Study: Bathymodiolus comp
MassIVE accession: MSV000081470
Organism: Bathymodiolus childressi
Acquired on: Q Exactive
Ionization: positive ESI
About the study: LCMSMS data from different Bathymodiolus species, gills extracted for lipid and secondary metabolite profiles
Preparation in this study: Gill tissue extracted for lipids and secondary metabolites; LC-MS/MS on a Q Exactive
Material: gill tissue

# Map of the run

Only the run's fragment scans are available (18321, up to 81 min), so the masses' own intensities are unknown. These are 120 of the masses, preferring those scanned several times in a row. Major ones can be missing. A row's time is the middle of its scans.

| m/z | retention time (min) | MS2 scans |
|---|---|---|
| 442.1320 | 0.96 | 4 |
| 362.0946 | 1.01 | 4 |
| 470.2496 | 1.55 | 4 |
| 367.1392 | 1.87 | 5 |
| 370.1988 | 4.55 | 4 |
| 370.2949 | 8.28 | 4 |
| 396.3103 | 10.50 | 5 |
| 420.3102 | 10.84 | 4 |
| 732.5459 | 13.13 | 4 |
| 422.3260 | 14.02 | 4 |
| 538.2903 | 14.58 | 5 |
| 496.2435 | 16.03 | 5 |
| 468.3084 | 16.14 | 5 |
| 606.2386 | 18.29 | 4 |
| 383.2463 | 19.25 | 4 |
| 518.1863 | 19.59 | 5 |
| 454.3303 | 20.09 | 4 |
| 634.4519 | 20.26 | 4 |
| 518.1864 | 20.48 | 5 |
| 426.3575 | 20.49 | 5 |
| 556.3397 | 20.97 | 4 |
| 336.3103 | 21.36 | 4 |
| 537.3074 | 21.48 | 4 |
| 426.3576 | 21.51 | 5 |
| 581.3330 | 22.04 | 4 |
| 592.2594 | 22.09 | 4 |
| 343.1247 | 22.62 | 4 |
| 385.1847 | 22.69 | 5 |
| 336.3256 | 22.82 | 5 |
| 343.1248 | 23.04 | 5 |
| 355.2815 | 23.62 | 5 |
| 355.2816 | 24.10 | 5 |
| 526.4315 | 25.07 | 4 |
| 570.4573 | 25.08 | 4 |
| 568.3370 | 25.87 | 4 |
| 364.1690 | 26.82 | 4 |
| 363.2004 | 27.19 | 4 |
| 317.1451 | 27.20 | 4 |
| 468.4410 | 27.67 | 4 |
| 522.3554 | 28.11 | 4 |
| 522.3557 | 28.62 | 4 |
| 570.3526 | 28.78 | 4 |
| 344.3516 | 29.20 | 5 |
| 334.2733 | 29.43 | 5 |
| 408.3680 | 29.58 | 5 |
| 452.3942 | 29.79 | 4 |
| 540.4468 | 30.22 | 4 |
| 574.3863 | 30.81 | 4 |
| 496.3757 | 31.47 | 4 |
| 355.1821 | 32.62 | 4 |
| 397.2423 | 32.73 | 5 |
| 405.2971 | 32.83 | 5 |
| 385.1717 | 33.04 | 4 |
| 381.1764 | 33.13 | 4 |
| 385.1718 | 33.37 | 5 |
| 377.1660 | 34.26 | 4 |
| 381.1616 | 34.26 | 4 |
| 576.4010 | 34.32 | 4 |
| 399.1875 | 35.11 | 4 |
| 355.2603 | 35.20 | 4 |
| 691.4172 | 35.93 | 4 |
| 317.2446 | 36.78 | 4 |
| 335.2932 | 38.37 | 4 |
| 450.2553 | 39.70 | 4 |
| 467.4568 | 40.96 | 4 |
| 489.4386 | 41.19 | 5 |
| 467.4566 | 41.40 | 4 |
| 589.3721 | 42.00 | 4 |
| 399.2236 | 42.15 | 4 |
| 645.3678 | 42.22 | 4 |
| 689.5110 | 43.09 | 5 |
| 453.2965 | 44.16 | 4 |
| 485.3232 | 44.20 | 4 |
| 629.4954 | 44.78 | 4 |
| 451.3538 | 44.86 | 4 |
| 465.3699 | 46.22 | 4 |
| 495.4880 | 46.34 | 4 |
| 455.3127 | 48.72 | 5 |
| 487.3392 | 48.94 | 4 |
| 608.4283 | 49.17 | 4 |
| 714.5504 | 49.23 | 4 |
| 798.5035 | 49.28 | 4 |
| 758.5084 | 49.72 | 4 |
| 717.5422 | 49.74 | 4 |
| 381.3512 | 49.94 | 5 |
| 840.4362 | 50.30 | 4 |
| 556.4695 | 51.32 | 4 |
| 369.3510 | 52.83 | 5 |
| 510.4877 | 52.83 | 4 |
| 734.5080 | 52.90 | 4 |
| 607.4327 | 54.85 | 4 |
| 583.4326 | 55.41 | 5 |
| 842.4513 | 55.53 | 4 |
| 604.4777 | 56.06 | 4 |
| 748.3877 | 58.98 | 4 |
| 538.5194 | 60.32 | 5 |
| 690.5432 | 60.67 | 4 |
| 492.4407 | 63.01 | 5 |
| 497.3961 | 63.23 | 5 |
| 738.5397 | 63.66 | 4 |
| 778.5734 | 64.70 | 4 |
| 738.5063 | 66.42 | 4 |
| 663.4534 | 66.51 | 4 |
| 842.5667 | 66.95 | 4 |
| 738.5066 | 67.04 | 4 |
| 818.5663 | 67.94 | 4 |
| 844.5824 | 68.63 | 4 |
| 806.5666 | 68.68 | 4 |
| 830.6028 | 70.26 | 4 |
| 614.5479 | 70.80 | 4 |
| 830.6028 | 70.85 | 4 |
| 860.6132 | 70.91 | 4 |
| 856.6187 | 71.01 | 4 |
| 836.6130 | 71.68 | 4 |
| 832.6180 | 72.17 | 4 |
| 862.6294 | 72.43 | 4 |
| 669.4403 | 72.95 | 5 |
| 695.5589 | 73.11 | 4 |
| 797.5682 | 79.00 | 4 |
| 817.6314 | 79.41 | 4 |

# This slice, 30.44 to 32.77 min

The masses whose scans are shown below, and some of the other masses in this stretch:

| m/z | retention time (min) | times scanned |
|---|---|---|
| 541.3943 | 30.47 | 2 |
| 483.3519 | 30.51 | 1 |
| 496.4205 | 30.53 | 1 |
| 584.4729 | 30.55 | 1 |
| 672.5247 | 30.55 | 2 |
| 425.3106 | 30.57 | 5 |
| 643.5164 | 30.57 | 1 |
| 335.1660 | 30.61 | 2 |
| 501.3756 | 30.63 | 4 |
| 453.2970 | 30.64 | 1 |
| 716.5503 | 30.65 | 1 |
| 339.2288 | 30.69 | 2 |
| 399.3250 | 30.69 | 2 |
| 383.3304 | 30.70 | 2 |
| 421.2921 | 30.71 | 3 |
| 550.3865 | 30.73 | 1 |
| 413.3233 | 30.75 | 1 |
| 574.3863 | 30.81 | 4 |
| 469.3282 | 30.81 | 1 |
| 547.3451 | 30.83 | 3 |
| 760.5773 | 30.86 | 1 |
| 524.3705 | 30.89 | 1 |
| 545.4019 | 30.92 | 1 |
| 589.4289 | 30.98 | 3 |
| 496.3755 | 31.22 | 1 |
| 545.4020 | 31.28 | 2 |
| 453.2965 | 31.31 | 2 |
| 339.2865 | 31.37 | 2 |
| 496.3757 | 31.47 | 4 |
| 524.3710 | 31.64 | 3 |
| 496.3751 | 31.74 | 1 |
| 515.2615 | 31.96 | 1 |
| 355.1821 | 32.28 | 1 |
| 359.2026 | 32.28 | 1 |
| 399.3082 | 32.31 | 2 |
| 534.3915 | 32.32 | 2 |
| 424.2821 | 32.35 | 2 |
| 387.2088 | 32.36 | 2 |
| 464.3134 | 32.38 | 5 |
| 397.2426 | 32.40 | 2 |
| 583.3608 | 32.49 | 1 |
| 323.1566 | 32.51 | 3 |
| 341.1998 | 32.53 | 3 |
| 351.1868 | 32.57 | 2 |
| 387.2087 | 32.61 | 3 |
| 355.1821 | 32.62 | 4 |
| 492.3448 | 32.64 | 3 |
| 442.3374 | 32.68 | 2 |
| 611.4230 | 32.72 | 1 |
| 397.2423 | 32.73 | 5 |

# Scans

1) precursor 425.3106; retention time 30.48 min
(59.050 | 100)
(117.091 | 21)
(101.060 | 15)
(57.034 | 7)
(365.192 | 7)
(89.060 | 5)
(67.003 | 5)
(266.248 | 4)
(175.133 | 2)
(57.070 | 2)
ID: Likely PPG (7), CC(O)COC(C)COC(C)COC(C)COC(C)COC(C)COC(C)CO (C21H44O8, [M+H]+). Class: Organooxygen compounds.
Assigned peaks: 57.034 C3H5O+; 59.050 C3H7O+; 89.060 C4H9O2+ (*COC(C)CO); 101.060 C5H9O2+; 117.091 C6H13O2+
Chance of each structure for C21H44O8 [M+H]+: PPG (7), CC(O)COC(C)COC(C)COC(C)COC(C)COC(C)COC(C)CO, p=72%; none of these, p=28%

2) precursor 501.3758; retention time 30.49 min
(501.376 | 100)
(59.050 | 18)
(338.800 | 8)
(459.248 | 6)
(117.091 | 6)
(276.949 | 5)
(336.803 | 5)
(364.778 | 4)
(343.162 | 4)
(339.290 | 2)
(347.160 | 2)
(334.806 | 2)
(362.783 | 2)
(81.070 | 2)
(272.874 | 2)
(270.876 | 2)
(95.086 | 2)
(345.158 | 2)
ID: Tentative composition C26H54NaO7+. This ion alone may not settle the call.

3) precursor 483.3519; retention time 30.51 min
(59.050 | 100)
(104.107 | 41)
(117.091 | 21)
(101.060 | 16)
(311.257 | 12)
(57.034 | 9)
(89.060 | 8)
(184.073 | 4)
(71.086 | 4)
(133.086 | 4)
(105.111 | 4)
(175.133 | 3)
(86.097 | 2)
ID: Tentatively CC(O)COC(C)COC(C)COC(C)COCC(C)OCC(C)OCC(C)OCC(C)O or a related isomer (C24H50O9, [M+H]+). Class: Organooxygen compounds.
Assigned peaks: 57.034 C3H5O+; 59.050 C3H7O+; 71.086 C5H11+; 89.060 C4H9O2+; 101.060 C5H9O2+; 117.091 C6H13O2+

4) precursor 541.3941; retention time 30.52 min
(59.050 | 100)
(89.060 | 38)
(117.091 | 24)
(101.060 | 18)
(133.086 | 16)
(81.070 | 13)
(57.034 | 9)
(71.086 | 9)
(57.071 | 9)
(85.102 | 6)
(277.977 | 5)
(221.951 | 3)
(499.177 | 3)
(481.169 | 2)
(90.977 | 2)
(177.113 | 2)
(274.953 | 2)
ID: Likely PPG (9), CC(O)COC(C)COC(C)COC(C)COC(C)COC(C)COC(C)COC(C)COC(C)CO or a close isomer (C27H56O10, [M+H]+). Class: Organooxygen compounds.
Assigned peaks: 57.034 C3H5O+; 57.071 C4H9+; 59.050 C3H7O+; 71.086 C5H11+; 81.070 C6H9+; 85.102 C6H13+; 89.060 C4H9O2+; 101.060 C5H9O2+; 117.091 C6H13O2+; 133.086 C6H13O3+
Chance of each structure for C27H56O10 [M+H]+: PPG (9), CC(O)COC(C)COC(C)COC(C)COC(C)COC(C)COC(C)COC(C)COC(C)CO, p=50%; none of these, p=50%

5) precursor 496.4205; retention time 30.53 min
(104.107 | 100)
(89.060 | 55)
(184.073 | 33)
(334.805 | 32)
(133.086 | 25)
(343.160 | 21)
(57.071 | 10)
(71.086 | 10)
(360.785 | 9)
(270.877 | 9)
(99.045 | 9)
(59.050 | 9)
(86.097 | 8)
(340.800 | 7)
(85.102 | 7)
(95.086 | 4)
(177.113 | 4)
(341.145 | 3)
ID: Small ions: 104.107 C5H14NO+, 99.045 C5H7O2+, 89.060 C4H9O2+, 86.097 C5H12N+, 85.102 C6H13+, 71.086 C5H11+, 59.050 C3H7O+, 57.071 C4H9+. Commonly read as 104.107 (choline), 89.060 (polyethylene glycol unit), though other structures fit. Formula: undetermined. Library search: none.

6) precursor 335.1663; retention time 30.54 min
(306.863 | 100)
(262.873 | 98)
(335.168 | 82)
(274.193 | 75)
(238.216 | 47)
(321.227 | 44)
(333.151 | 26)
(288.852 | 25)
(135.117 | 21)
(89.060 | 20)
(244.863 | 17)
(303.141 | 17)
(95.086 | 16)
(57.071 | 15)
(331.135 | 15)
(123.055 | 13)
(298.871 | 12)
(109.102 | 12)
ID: Losses from the precursor: CH4O to 303.141. Small ions: 135.117 C10H15+, 123.055 C6H7N2O+, 109.102 C8H13+, 95.086 C7H11+, 89.060 C4H9O2+, 57.071 C4H9+. Commonly read as 89.060 (polyethylene glycol unit), though other structures fit. Formula: undetermined. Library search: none.

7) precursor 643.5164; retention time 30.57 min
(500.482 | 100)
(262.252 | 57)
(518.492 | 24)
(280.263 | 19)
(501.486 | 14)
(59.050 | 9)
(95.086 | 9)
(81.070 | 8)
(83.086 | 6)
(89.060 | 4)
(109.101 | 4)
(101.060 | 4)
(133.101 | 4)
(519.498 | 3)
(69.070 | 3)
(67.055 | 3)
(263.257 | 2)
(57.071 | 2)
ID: Tentatively CCCCCCCCCC=CCCC=CC(O)C(COP(=O)(O)CCN)NC(=O)CCCCCCCCCCCCCCC or a related isomer (C36H71N2O5P, [M+H]+).

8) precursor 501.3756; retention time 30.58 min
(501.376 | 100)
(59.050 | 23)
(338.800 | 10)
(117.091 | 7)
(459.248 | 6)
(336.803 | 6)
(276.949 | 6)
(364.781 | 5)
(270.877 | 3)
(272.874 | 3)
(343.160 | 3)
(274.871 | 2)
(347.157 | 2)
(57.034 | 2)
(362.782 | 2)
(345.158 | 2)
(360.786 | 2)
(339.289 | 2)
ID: Tentative composition C26H54NaO7+. This ion alone may not settle the call.

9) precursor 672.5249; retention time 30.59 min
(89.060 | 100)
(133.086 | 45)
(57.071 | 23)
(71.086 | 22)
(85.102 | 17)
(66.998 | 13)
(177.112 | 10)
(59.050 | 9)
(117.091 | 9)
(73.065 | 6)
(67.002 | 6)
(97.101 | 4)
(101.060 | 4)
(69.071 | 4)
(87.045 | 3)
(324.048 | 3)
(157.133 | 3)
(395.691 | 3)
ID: Tentatively CCCCCCCCCCCCCCOCCOCCOCCOCCOCCOCCOCCOCCOCCOCCO or a related isomer (C34H70O11, [M+NH4]+). Class: Organooxygen compounds.
Assigned peaks: 57.071 C4H9+; 59.050 C3H7O+; 71.086 C5H11+; 73.065 C4H9O+; 85.102 C6H13+; 89.060 C4H9O2+; 117.091 C6H13O2+; 133.086 C6H13O3+; 177.112 C8H17O4+

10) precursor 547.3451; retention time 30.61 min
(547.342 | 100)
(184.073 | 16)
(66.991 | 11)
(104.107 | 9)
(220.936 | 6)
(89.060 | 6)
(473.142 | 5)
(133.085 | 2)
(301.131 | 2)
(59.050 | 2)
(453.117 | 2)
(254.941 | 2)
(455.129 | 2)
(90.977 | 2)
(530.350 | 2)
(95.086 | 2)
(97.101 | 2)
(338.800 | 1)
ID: Small ions: 104.107 C5H14NO+, 97.101 C7H13+, 95.086 C7H11+, 89.060 C4H9O2+, 59.050 C3H7O+. Commonly read as 104.107 (choline), 89.060 (polyethylene glycol unit), though other structures fit. Formula: undetermined. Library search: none.

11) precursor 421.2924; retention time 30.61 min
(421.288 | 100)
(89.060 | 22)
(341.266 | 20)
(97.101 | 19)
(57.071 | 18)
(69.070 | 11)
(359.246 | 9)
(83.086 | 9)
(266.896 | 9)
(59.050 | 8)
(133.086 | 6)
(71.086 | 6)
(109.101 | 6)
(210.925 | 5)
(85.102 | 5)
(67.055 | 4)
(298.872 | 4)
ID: Small ions: 109.101 C8H13+, 97.101 C7H13+, 89.060 C4H9O2+, 85.102 C6H13+, 83.086 C6H11+, 71.086 C5H11+, 69.070 C5H9+, 59.050 C3H7O+, 57.071 C4H9+. Commonly read as 89.060 (polyethylene glycol unit), though other structures fit. Ranked ion formulas (unconfirmed): C23H42NaO5+ 0.17. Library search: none.

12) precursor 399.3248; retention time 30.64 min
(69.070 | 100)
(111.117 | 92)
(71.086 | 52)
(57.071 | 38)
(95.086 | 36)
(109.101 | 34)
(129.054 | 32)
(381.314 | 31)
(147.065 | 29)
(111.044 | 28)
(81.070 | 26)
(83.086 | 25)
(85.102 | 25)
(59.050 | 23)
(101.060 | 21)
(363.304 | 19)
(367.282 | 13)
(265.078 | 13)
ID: Tentative composition C27H43O2+.
Assigned peaks: 57.071 C4H9+; 59.050 C3H7O+; 69.070 C5H9+; 71.086 C5H11+; 81.070 C6H9+; 83.086 C6H11+; 85.102 C6H13+; 95.086 C7H11+; 101.060 C5H9O2+; 109.101 C8H13+; 111.044 C6H7O2+; 111.117 C8H15+

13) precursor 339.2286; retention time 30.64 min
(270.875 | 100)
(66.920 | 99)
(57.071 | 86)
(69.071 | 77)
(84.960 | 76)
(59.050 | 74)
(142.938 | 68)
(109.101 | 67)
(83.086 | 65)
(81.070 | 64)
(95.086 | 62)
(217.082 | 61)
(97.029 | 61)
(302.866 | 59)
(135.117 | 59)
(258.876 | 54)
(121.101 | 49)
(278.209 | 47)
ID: Small ions: 121.101 C9H13+, 109.101 C8H13+, 97.029 C5H5O2+, 95.086 C7H11+, 83.086 C6H11+, 81.070 C6H9+, 69.071 C5H9+, 59.050 C3H7O+. Formula: undetermined. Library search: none.

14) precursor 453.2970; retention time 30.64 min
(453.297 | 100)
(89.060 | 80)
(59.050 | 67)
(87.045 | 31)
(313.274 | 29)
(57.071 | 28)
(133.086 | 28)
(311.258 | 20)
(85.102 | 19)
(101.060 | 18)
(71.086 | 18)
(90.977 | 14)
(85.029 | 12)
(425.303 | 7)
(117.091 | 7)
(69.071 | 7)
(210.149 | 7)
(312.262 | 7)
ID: Small ions: 117.091 C6H13O2+, 101.060 C5H9O2+, 89.060 C4H9O2+, 87.045 C4H7O2+, 85.102 C6H13+, 85.029 C4H5O2+, 71.086 C5H11+, 69.071 C5H9+, 59.050 C3H7O+. Commonly read as 89.060 (polyethylene glycol unit), though other structures fit. Ranked ion formulas (unconfirmed): C22H46O7P+ 0.34. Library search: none.

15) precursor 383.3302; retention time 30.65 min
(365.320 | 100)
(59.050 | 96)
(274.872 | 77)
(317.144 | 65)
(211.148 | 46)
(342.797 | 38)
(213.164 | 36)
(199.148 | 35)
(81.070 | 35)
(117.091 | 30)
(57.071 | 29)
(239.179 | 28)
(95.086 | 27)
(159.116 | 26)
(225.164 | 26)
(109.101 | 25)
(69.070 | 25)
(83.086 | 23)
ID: Small ions: 117.091 C6H13O2+, 109.101 C8H13+, 95.086 C7H11+, 83.086 C6H11+, 81.070 C6H9+, 69.070 C5H9+, 59.050 C3H7O+, 57.071 C4H9+. Formula: undetermined. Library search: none.

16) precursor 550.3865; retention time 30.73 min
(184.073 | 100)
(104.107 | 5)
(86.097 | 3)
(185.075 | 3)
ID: lysophosphatidylcholine; LPC 20:1; C28H56NO7P; [M+H]+.
Assigned peaks: 104.107 C5H14NO+; 184.073 C5H15NO4P+

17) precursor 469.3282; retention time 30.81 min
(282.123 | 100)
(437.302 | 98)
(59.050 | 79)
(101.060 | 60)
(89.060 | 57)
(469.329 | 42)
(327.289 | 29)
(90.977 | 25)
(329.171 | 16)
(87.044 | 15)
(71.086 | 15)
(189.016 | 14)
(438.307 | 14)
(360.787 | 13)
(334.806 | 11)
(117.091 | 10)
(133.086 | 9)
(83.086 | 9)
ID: Small ions: 133.086 C6H13O3+, 117.091 C6H13O2+, 101.060 C5H9O2+, 89.060 C4H9O2+, 87.044 C4H7O2+, 83.086 C6H11+, 71.086 C5H11+, 59.050 C3H7O+. Commonly read as 89.060 (polyethylene glycol unit), though other structures fit. Formula: undetermined. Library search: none.

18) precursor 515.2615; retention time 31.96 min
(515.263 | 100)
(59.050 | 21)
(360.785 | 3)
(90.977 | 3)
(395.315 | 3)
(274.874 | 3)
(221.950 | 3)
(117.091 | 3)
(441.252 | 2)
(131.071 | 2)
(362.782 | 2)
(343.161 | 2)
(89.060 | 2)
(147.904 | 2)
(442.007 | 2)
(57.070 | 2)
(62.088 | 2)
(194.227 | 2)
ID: Small ions: 131.071 C6H11O3+, 117.091 C6H13O2+, 89.060 C4H9O2+, 57.070 C4H9+. Formula: undetermined. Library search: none.

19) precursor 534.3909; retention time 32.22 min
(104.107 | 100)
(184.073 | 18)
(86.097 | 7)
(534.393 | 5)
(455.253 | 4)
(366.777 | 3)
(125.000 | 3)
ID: The ion is C28H57NO6P+.
Assigned peaks: 86.097 C5H12N+; 104.107 C5H14NO+; 184.073 C5H15NO4P+; 534.393 precursor

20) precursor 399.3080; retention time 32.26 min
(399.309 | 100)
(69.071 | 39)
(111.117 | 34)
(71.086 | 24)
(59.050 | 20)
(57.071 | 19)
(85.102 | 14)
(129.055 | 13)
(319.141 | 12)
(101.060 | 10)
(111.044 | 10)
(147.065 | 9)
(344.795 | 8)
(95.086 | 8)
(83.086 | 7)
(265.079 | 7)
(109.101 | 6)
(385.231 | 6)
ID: Small ions: 129.055 C6H9O3+, 111.117 C8H15+, 111.044 C6H7O2+, 109.101 C8H13+, 101.060 C5H9O2+, 95.086 C7H11+, 85.102 C6H13+, 83.086 C6H11+, 71.086 C5H11+, 69.071 C5H9+. Formula: undetermined. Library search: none.

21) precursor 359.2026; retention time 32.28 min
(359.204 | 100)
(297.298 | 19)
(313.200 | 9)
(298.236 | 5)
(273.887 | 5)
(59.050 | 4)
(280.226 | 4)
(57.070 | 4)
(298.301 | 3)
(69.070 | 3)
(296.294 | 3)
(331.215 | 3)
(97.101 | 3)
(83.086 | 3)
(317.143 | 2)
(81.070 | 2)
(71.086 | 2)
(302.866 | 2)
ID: Small ions: 97.101 C7H13+, 83.086 C6H11+, 81.070 C6H9+, 71.086 C5H11+, 69.070 C5H9+, 59.050 C3H7O+, 57.070 C4H9+. Formula: undetermined. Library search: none.

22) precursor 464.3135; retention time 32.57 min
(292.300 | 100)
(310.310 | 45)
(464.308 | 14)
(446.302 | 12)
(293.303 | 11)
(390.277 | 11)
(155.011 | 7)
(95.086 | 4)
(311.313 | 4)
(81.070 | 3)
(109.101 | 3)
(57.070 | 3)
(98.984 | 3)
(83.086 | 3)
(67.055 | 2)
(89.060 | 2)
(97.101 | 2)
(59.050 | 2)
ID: C23H47NO6P+; most likely C23H46NO6P as [M+H]+. No structure assigned. Class: Glycerophospholipids.
Assigned peaks: 95.086 C7H11+; 155.011 C3H8O5P+; 292.300 C20H38N+; 310.310 C20H40NO+; 390.277 C20H41NO4P+
Chance of each structure for C23H46NO6P [M+H]+: CCCCCC=CCC=CCCCCCCCCNCCOP(=O)(O)OCC(O)CO (in silico), p=13%; none of these, p=87%

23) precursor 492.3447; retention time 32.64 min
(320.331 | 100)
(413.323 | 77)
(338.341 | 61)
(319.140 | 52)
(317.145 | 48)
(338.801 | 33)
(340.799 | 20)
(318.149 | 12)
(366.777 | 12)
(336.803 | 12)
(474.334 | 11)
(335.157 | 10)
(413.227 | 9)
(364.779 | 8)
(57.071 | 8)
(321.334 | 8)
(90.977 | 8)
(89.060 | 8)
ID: The ion is C25H51NO6P+.

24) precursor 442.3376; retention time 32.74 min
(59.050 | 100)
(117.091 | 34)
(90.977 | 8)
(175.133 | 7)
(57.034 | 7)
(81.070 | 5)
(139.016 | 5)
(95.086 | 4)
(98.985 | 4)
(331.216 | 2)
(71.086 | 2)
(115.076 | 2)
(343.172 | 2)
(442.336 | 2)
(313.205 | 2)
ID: [M+NH4]+ of C21H44O8: PPG (7), CC(O)COC(C)COC(C)COC(C)COC(C)COC(C)COC(C)CO, or an isomer much like it.
Assigned peaks: 57.034 C3H5O+; 59.050 C3H7O+; 81.070 C6H9+; 95.086 C7H11+; 117.091 C6H13O2+; 175.133 C9H19O3+; 442.336 precursor
Chance of each structure for C21H44O8 [M+NH4]+: PPG (7), CC(O)COC(C)COC(C)COC(C)COC(C)COC(C)COC(C)CO, p=34%; CC(O)COCC(C)OCC(C)OCC(C)OCC(C)OCC(C)OCC(C)O, p=6%; none of these, p=60%

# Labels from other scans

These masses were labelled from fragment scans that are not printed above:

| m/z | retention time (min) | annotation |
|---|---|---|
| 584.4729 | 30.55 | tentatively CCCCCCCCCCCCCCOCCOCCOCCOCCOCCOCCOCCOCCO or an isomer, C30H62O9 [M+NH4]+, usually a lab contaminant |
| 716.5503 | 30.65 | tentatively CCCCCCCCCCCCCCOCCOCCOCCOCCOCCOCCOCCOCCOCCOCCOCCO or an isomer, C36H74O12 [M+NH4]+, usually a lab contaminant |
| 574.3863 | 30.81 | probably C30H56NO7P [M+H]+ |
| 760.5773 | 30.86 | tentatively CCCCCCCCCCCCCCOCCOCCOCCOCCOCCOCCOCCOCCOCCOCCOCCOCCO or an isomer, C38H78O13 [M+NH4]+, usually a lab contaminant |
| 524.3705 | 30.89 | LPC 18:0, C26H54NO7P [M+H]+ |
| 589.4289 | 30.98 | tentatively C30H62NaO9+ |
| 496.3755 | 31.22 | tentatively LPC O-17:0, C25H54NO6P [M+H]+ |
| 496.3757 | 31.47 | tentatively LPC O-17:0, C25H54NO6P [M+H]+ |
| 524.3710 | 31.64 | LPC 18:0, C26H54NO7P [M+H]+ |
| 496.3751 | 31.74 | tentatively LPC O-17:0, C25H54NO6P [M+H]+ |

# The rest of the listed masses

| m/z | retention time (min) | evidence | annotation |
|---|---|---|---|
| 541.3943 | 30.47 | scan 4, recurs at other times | likely PPG (9) or an isomer, C27H56O10 [M+H]+, usually a lab contaminant (perhaps background, or a peak's tail) |
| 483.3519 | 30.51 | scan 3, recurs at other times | tentatively CC(O)COC(C)COC(C)COC(C)COCC(C)OCC(C)OCC(C)OCC(C)O or an isomer, C24H50O9 [M+H]+ (perhaps background, or a peak's tail) |
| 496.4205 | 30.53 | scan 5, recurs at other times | unknown (perhaps background, or a peak's tail) |
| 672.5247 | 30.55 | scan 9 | tentatively CCCCCCCCCCCCCCOCCOCCOCCOCCOCCOCCOCCOCCOCCOCCO or an isomer, C34H70O11 [M+NH4]+, usually a lab contaminant |
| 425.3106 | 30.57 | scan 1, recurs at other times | likely PPG (7), C21H44O8 [M+H]+, usually a lab contaminant (perhaps background, or a peak's tail) |
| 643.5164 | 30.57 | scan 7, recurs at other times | tentatively CCCCCCCCCC=CCCC=CC(O)C(COP(=O)(O)CCN)NC(=O)CCCCCCCCCCCCCCC or an isomer, C36H71N2O5P [M+H]+ (perhaps background, or a peak's tail) |
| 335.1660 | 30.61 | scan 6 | unknown |
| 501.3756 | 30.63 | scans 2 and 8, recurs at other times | tentatively C26H54NaO7+ (perhaps background, or a peak's tail) |
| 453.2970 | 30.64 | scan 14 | unknown |
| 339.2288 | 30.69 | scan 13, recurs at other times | unknown (perhaps background, or a peak's tail) |
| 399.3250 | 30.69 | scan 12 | tentatively C27H43O2+ |
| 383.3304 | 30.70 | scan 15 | unknown |
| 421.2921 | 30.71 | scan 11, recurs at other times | unknown (perhaps background, or a peak's tail) |
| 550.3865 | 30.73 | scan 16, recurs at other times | LPC 20:1, C28H56NO7P [M+H]+ (perhaps background, or a peak's tail) |
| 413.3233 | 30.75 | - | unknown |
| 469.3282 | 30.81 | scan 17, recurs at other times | unknown (perhaps background, or a peak's tail) |
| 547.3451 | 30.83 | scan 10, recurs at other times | unknown (perhaps background, or a peak's tail) |
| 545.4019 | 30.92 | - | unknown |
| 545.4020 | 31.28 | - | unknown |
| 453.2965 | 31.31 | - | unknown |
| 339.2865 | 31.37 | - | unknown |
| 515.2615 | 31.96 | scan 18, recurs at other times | unknown (perhaps background, or a peak's tail) |
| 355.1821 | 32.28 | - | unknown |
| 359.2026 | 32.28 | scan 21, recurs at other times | unknown (perhaps background, or a peak's tail) |
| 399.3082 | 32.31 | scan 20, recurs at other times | unknown (perhaps background, or a peak's tail) |
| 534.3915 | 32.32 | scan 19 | C28H57NO6P+ |
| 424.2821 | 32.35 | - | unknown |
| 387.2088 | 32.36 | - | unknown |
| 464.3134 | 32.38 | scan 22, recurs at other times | probably C23H46NO6P [M+H]+ (perhaps background, or a peak's tail) |
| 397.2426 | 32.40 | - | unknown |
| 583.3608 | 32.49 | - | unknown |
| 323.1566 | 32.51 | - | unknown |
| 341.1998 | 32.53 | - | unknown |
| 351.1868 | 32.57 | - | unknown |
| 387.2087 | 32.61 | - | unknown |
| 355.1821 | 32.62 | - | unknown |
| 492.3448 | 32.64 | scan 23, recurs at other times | probably C25H51NO6P+ (perhaps background, or a peak's tail) |
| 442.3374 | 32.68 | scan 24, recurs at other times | PPG (7) or an isomer, C21H44O8 [M+NH4]+, usually a lab contaminant (perhaps background, or a peak's tail) |
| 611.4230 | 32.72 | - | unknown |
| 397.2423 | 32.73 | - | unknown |